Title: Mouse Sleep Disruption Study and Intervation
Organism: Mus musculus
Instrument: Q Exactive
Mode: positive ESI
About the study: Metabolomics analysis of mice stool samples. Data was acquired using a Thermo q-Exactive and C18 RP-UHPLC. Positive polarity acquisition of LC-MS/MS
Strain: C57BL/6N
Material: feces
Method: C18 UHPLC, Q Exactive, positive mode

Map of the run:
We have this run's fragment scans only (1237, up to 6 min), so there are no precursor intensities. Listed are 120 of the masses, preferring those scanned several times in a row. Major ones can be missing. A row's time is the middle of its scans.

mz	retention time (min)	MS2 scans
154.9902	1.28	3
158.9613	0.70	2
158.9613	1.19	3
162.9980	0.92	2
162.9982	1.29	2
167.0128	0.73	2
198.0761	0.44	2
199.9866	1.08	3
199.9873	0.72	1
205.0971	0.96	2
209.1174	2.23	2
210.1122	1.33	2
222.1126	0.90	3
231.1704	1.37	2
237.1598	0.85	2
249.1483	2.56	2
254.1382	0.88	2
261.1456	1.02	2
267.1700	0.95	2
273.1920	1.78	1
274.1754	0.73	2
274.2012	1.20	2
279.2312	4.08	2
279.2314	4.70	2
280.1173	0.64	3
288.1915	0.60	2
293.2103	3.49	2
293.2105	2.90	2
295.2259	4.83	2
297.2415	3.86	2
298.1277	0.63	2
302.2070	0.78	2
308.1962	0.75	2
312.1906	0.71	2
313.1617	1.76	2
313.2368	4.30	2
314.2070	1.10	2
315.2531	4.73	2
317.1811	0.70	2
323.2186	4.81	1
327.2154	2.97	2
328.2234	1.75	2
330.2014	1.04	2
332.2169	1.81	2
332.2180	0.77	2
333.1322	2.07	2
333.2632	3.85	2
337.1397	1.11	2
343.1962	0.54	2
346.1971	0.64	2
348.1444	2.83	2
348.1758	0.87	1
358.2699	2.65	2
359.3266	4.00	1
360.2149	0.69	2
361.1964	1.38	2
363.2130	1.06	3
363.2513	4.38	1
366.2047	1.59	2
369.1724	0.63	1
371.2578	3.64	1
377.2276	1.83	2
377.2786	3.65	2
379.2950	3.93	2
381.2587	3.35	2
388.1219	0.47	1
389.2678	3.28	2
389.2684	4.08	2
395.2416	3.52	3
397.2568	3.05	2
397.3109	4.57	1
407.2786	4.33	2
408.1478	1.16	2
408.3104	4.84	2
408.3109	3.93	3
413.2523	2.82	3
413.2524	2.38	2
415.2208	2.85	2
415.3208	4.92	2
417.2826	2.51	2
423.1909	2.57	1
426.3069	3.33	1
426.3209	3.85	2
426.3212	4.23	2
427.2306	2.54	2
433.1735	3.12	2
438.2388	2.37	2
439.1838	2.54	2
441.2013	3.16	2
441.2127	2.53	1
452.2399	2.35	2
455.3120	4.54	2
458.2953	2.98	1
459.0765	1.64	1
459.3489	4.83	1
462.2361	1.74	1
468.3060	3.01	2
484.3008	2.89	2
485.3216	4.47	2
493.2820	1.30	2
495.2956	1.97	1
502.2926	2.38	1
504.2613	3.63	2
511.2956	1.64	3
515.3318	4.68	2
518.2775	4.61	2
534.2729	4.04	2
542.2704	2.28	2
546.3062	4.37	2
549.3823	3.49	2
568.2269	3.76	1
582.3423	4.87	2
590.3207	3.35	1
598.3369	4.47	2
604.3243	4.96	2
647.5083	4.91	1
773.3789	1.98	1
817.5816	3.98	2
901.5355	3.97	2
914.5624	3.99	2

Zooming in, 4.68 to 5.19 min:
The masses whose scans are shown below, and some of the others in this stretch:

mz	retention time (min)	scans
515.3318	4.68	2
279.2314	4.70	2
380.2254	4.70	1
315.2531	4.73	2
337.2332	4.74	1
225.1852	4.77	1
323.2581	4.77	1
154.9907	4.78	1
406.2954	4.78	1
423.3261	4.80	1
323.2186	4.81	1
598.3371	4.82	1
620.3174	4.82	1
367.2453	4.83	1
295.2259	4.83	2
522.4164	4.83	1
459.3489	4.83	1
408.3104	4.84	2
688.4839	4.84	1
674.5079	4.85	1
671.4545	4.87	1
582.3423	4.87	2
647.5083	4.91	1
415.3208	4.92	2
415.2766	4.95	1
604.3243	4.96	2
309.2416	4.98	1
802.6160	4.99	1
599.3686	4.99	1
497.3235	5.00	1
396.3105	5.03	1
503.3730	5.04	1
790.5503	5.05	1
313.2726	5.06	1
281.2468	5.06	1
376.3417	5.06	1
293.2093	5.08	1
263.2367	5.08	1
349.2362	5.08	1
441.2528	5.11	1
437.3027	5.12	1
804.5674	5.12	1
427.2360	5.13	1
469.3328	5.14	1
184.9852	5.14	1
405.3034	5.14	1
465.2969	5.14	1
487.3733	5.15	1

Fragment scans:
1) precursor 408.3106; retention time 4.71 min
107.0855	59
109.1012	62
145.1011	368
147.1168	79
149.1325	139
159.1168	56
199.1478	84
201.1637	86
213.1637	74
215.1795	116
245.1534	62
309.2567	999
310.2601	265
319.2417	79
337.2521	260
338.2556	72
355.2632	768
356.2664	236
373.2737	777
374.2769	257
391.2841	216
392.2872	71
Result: [M+NH4]+ of C24H38O4. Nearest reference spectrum 12-Ketolithocholic acid, CC(CCC(=O)O)C1CCC2C3CCC4CC(O)CCC4(C)C3CC(=O)C12C; the fit is partial, so an isomer is as likely.
Assigned peaks: 107.0855 C8H11+ | 109.1012 C8H13+ | 145.1011 C11H13+ | 147.1168 C11H15+ | 149.1325 C11H17+ | 159.1168 C12H15+ | 199.1478 C15H19+ | 201.1637 C15H21+ | 213.1637 C16H21+ | 215.1795 C16H23+ | 309.2567 C23H33+ | 337.2521 C24H33O+ | 355.2632 C24H35O2+ | 373.2737 C24H37O3+ | 391.2841 C24H39O4+

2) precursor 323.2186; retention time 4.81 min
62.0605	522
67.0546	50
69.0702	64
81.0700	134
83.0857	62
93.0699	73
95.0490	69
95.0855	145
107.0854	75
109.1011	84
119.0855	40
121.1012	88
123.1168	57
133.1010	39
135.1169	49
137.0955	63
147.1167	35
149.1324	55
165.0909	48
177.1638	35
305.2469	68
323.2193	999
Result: Ion C17H32NaO4+, likely [M+Na]+ of C17H32O4; structure open. Confidence 0.85. Class: Fatty Acyls. This ion alone may not settle the call.
Assigned peaks: 67.0546 C5H7+ | 69.0702 C5H9+ | 81.0700 C6H9+ | 83.0857 C6H11+ | 93.0699 C7H9+ | 95.0490 C6H7O+ | 95.0855 C7H11+ | 107.0854 C8H11+ | 109.1011 C8H13+ | 119.0855 C9H11+ | 121.1012 C9H13+ | 123.1168 C9H15+ | 133.1010 C10H13+ | 135.1169 C10H15+ | 137.0955 C9H13O+ | 147.1167 C11H15+ | 149.1324 C11H17+ | 165.0909 C10H13O2+ | 177.1638 C13H21+ | 323.2193 C17H32NaO4+ (precursor)

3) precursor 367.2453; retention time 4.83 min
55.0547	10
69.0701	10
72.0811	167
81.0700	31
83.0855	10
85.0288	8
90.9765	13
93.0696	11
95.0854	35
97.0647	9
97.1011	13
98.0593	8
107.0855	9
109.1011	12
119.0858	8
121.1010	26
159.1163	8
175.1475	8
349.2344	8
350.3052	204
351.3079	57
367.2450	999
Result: Ion formula C19H36NaO5+; adduct and structure open.

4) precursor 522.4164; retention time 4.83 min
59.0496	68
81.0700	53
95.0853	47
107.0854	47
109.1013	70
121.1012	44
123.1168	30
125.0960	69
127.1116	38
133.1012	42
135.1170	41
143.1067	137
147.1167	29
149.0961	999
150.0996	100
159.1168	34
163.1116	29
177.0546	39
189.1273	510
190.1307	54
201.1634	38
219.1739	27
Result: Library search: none. Formula candidates: C31H56NO5+, score 0.48. Fragments with one fitting formula: 149.0961 C10H13O+, 109.1013 C8H13+, 81.0700 C6H9+, 59.0496 C3H7O+.

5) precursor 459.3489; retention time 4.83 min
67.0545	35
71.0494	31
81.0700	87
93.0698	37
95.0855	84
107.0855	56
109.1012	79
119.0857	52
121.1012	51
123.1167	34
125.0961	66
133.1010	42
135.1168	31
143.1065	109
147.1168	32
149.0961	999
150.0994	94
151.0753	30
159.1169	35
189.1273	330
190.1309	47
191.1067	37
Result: Best ion formula, uncertain: C29H47O4+. Confidence 0.74.
Assigned peaks: 81.0700 C6H9+ | 95.0855 C7H11+ | 107.0855 C8H11+ | 109.1012 C8H13+ | 119.0857 C9H11+ | 121.1012 C9H13+ | 125.0961 C8H13O+ | 133.1010 C10H13+ | 143.1065 C8H15O2+ | 149.0961 C10H13O+ | 189.1273 C13H17O+

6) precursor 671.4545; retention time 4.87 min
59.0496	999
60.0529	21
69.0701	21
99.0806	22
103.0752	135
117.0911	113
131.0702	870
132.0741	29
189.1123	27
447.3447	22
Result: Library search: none. No confident formula. Fragments with one fitting formula: 117.0911 C6H13O2+, 59.0496 C3H7O+.

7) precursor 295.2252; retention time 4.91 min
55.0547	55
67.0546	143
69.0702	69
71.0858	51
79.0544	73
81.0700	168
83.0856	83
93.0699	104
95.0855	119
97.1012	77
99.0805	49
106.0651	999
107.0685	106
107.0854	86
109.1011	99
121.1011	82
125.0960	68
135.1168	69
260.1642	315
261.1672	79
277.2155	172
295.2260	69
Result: Ion formula C18H31O3+; adduct and structure open. Much of the strong signal is not assigned to this ion.

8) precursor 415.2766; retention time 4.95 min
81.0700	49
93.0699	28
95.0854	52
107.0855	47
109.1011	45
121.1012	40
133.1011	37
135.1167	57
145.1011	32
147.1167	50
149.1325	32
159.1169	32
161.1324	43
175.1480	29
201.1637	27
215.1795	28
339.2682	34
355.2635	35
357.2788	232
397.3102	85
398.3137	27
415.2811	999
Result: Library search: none. No confident formula. Fragments with one fitting formula: 161.1324 C12H17+, 159.1169 C12H15+, 149.1325 C11H17+, 147.1167 C11H15+, 145.1011 C11H13+, 135.1167 C10H15+, 133.1011 C10H13+, 121.1012 C9H13+, 109.1011 C8H13+, 107.0855 C8H11+, 95.0854 C7H11+, 93.0699 C7H9+, 81.0700 C6H9+.

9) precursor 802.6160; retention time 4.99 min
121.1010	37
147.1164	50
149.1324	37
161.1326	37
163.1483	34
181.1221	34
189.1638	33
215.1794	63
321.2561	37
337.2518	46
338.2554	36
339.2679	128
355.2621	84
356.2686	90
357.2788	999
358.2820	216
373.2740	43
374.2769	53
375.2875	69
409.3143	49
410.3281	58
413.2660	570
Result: Best ion formula, uncertain: C48H84NO8+. This ion alone may not settle the call. Confidence 0.61.
Assigned peaks: 147.1164 C11H15+ | 215.1794 C16H23+ | 337.2518 C24H33O+ | 339.2679 C24H35O+ | 355.2621 C24H35O2+ | 357.2788 C24H37O2+ | 373.2740 C24H37O3+ | 375.2875 C24H39O3+ | 409.3143 C21H45O7+ | 410.3281 C24H44NO4+

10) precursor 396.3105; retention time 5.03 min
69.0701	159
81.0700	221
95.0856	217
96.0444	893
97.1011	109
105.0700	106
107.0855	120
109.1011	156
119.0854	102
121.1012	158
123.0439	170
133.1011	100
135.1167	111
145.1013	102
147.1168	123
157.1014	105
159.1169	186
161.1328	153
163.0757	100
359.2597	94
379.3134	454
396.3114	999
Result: Best ion formula, uncertain: C23H42NO4+. Confidence 0.54.
Assigned peaks: 69.0701 C5H9+ | 81.0700 C6H9+ | 95.0856 C7H11+ | 96.0444 C5H6NO+ | 97.1011 C7H13+ | 105.0700 C8H9+ | 107.0855 C8H11+ | 109.1011 C8H13+ | 119.0854 C9H11+ | 121.1012 C9H13+ | 123.0439 C7H7O2+ | 133.1011 C10H13+ | 135.1167 C10H15+ | 145.1013 C11H13+ | 147.1168 C11H15+ | 157.1014 C12H13+ | 159.1169 C12H15+ | 161.1328 C12H17+ | 163.0757 C10H11O2+ | 396.3114 C23H42NO4+ (precursor)

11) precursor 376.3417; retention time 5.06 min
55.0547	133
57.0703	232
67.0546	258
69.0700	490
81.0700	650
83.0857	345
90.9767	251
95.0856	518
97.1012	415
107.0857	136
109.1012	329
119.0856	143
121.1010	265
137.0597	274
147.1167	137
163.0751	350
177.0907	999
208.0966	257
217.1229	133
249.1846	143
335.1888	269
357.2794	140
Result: Ion C21H46NO4+, likely [M+NH4]+ of C21H42O4; structure open. A better scan would help confirm this. Confidence 0.85.
Assigned peaks: 55.0547 C4H7+ | 57.0703 C4H9+ | 67.0546 C5H7+ | 69.0700 C5H9+ | 81.0700 C6H9+ | 83.0857 C6H11+ | 95.0856 C7H11+ | 97.1012 C7H13+ | 107.0857 C8H11+ | 109.1012 C8H13+ | 119.0856 C9H11+ | 121.1010 C9H13+ | 147.1167 C11H15+

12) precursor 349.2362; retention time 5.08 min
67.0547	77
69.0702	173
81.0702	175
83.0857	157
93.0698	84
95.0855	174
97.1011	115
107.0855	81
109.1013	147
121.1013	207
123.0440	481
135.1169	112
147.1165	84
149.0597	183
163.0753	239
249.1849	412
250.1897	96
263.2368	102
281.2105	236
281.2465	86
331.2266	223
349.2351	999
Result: Best ion formula, uncertain: C21H33O4+. A better scan would help confirm this. Confidence 0.71.
Assigned peaks: 67.0547 C5H7+ | 69.0702 C5H9+ | 81.0702 C6H9+ | 83.0857 C6H11+ | 93.0698 C7H9+ | 95.0855 C7H11+ | 97.1011 C7H13+ | 107.0855 C8H11+ | 109.1013 C8H13+ | 121.1013 C9H13+ | 123.0440 C7H7O2+ | 135.1169 C10H15+ | 147.1165 C11H15+ | 149.0597 C9H9O2+ | 163.0753 C10H11O2+ | 249.1849 C16H25O2+ | 263.2368 C18H31O+ | 281.2105 C17H29O3+ | 331.2266 C21H31O3+ | 349.2351 C21H33O4+ (precursor)

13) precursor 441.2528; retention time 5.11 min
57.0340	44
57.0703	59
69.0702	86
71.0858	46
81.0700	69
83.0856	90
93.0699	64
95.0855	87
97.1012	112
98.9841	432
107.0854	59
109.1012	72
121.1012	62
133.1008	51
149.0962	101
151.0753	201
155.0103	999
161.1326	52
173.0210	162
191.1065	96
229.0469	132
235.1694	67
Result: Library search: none. Formula candidates: C20H43O6P2+, score 0.49. Fragments with one fitting formula: 161.1326 C12H17+, 149.0962 C10H13O+, 133.1008 C10H13+, 121.1012 C9H13+, 109.1012 C8H13+, 107.0854 C8H11+, 97.1012 C7H13+, 95.0855 C7H11+, 93.0699 C7H9+, 83.0856 C6H11+, 81.0700 C6H9+, 69.0702 C5H9+, 57.0703 C4H9+.

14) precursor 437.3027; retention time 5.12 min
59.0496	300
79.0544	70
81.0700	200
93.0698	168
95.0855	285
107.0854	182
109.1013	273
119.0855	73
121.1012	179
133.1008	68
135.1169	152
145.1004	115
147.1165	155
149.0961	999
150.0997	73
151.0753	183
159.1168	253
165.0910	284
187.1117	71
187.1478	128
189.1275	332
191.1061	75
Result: Ion C27H42NaO3+, likely [M+Na]+ of C27H42O3; structure open. Confidence 0.77.
Assigned peaks: 59.0496 C3H7O+ | 79.0544 C6H7+ | 81.0700 C6H9+ | 93.0698 C7H9+ | 95.0855 C7H11+ | 107.0854 C8H11+ | 109.1013 C8H13+ | 119.0855 C9H11+ | 121.1012 C9H13+ | 133.1008 C10H13+ | 135.1169 C10H15+ | 145.1004 C11H13+ | 147.1165 C11H15+ | 149.0961 C10H13O+ | 151.0753 C9H11O2+ | 159.1168 C12H15+ | 165.0910 C10H13O2+ | 187.1117 C13H15O+ | 187.1478 C14H19+ | 189.1275 C13H17O+ | 191.1061 C12H15O2+

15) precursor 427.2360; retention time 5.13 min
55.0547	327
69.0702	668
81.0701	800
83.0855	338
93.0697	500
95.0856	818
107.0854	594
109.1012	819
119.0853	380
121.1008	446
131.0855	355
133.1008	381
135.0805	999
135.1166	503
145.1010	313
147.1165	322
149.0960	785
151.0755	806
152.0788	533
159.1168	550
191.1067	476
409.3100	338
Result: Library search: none. No confident formula. Fragments with one fitting formula: 159.1168 C12H15+, 147.1165 C11H15+, 145.1010 C11H13+, 135.1166 C10H15+, 135.0805 C9H11O+, 133.1008 C10H13+, 131.0855 C10H11+, 121.1008 C9H13+, 119.0853 C9H11+, 109.1012 C8H13+, 107.0854 C8H11+, 95.0856 C7H11+, 93.0697 C7H9+, 83.0855 C6H11+, 81.0701 C6H9+, 69.0702 C5H9+, 55.0547 C4H7+.

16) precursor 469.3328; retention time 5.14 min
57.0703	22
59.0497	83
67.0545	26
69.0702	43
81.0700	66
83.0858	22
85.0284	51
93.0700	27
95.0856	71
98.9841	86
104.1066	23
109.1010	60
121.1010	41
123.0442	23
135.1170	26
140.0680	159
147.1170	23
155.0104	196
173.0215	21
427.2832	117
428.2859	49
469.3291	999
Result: Ion formula C30H45O4+; adduct and structure open. A better scan would help confirm this. Confidence 0.90.
Assigned peaks: 57.0703 C4H9+ | 59.0497 C3H7O+ | 67.0545 C5H7+ | 69.0702 C5H9+ | 81.0700 C6H9+ | 83.0858 C6H11+ | 85.0284 C4H5O2+ | 93.0700 C7H9+ | 95.0856 C7H11+ | 109.1010 C8H13+ | 121.1010 C9H13+ | 123.0442 C7H7O2+ | 135.1170 C10H15+ | 147.1170 C11H15+ | 427.2832 C27H39O4+ | 469.3291 C30H45O4+ (precursor)

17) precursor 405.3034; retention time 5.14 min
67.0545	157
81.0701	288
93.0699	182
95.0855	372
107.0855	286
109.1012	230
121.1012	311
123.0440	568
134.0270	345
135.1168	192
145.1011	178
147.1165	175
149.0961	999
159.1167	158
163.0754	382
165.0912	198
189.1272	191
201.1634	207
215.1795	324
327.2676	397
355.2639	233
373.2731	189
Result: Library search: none. No confident formula. Fragments with one fitting formula: 159.1167 C12H15+, 149.0961 C10H13O+, 147.1165 C11H15+, 145.1011 C11H13+, 135.1168 C10H15+, 121.1012 C9H13+, 109.1012 C8H13+, 107.0855 C8H11+, 95.0855 C7H11+, 93.0699 C7H9+, 81.0701 C6H9+, 67.0545 C5H7+.

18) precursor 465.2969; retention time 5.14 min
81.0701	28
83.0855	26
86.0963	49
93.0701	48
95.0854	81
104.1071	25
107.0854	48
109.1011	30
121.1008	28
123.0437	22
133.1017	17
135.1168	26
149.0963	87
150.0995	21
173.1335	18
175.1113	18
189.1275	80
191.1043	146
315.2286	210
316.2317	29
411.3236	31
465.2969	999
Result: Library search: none. No confident formula. Fragments with one fitting formula: 149.0963 C10H13O+, 135.1168 C10H15+, 133.1017 C10H13+, 121.1008 C9H13+, 109.1011 C8H13+, 107.0854 C8H11+, 104.1071 C5H14NO+, 95.0854 C7H11+, 93.0701 C7H9+, 86.0963 C5H12N+, 83.0855 C6H11+, 81.0701 C6H9+.

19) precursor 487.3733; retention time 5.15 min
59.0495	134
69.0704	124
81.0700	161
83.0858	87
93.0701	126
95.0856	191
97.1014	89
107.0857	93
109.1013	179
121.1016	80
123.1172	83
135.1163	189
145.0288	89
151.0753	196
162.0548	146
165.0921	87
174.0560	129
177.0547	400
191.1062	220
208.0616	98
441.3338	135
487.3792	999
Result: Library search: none. No confident formula. Neutral losses: C2H6O to 441.3338. Fragments with one fitting formula: 135.1163 C10H15+, 123.1172 C9H15+, 121.1016 C9H13+, 109.1013 C8H13+, 107.0857 C8H11+, 97.1014 C7H13+, 95.0856 C7H11+, 93.0701 C7H9+, 83.0858 C6H11+, 81.0700 C6H9+, 69.0704 C5H9+, 59.0495 C3H7O+.

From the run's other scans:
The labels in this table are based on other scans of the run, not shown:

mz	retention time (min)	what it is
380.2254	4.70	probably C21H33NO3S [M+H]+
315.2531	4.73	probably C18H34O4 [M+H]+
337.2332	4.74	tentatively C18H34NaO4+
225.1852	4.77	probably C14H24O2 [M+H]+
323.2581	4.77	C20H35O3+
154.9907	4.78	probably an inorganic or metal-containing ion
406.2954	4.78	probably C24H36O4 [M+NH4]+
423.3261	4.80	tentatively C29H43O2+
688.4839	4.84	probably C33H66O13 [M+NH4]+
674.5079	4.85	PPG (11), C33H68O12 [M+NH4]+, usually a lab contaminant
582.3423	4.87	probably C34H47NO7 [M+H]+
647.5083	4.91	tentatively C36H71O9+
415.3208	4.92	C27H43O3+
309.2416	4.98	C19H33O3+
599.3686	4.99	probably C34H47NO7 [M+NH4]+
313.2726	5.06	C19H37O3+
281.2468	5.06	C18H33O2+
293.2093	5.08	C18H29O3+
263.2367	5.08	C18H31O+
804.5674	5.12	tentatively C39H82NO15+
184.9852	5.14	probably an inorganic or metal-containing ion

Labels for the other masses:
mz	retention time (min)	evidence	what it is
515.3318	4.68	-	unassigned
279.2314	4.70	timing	probably [M+H-2H2O]+ of the molecule that gives 315.2531 (C18H34O4)
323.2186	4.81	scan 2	probably C17H32O4 [M+Na]+
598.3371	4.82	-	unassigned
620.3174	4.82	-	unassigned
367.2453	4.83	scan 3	probably C19H36NaO5+
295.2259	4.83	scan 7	probably C18H31O3+ (the spectrum may be mixed)
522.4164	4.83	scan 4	unassigned
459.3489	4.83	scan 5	tentatively C29H47O4+
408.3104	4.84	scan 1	tentatively 12-Ketolithocholic acid or an isomer, C24H38O4 [M+NH4]+
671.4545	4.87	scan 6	unassigned
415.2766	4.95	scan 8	unassigned
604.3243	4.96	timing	probably [M+Na]+ of the molecule that gives 599.3686 (C34H47NO7)
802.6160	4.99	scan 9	tentatively C48H84NO8+
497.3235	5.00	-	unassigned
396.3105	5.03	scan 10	tentatively C23H42NO4+
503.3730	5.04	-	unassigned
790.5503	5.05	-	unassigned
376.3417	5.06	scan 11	probably C21H42O4 [M+NH4]+
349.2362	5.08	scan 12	tentatively C21H33O4+
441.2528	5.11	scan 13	unassigned
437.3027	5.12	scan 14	probably C27H42O3 [M+Na]+
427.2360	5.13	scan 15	unassigned
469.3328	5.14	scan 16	probably C30H45O4+
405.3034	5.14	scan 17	unassigned
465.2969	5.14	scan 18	unassigned
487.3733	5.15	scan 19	unassigned

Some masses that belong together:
- At 4.73 min, 2 masses probably come from one molecule, C18H34O4: 315.2531 [M+H]+ and 279.2314 [M+H-2H2O]+.
- At 4.99 min, 2 masses probably come from one molecule, C34H47NO7: 599.3686 [M+NH4]+ and 604.3243 [M+Na]+.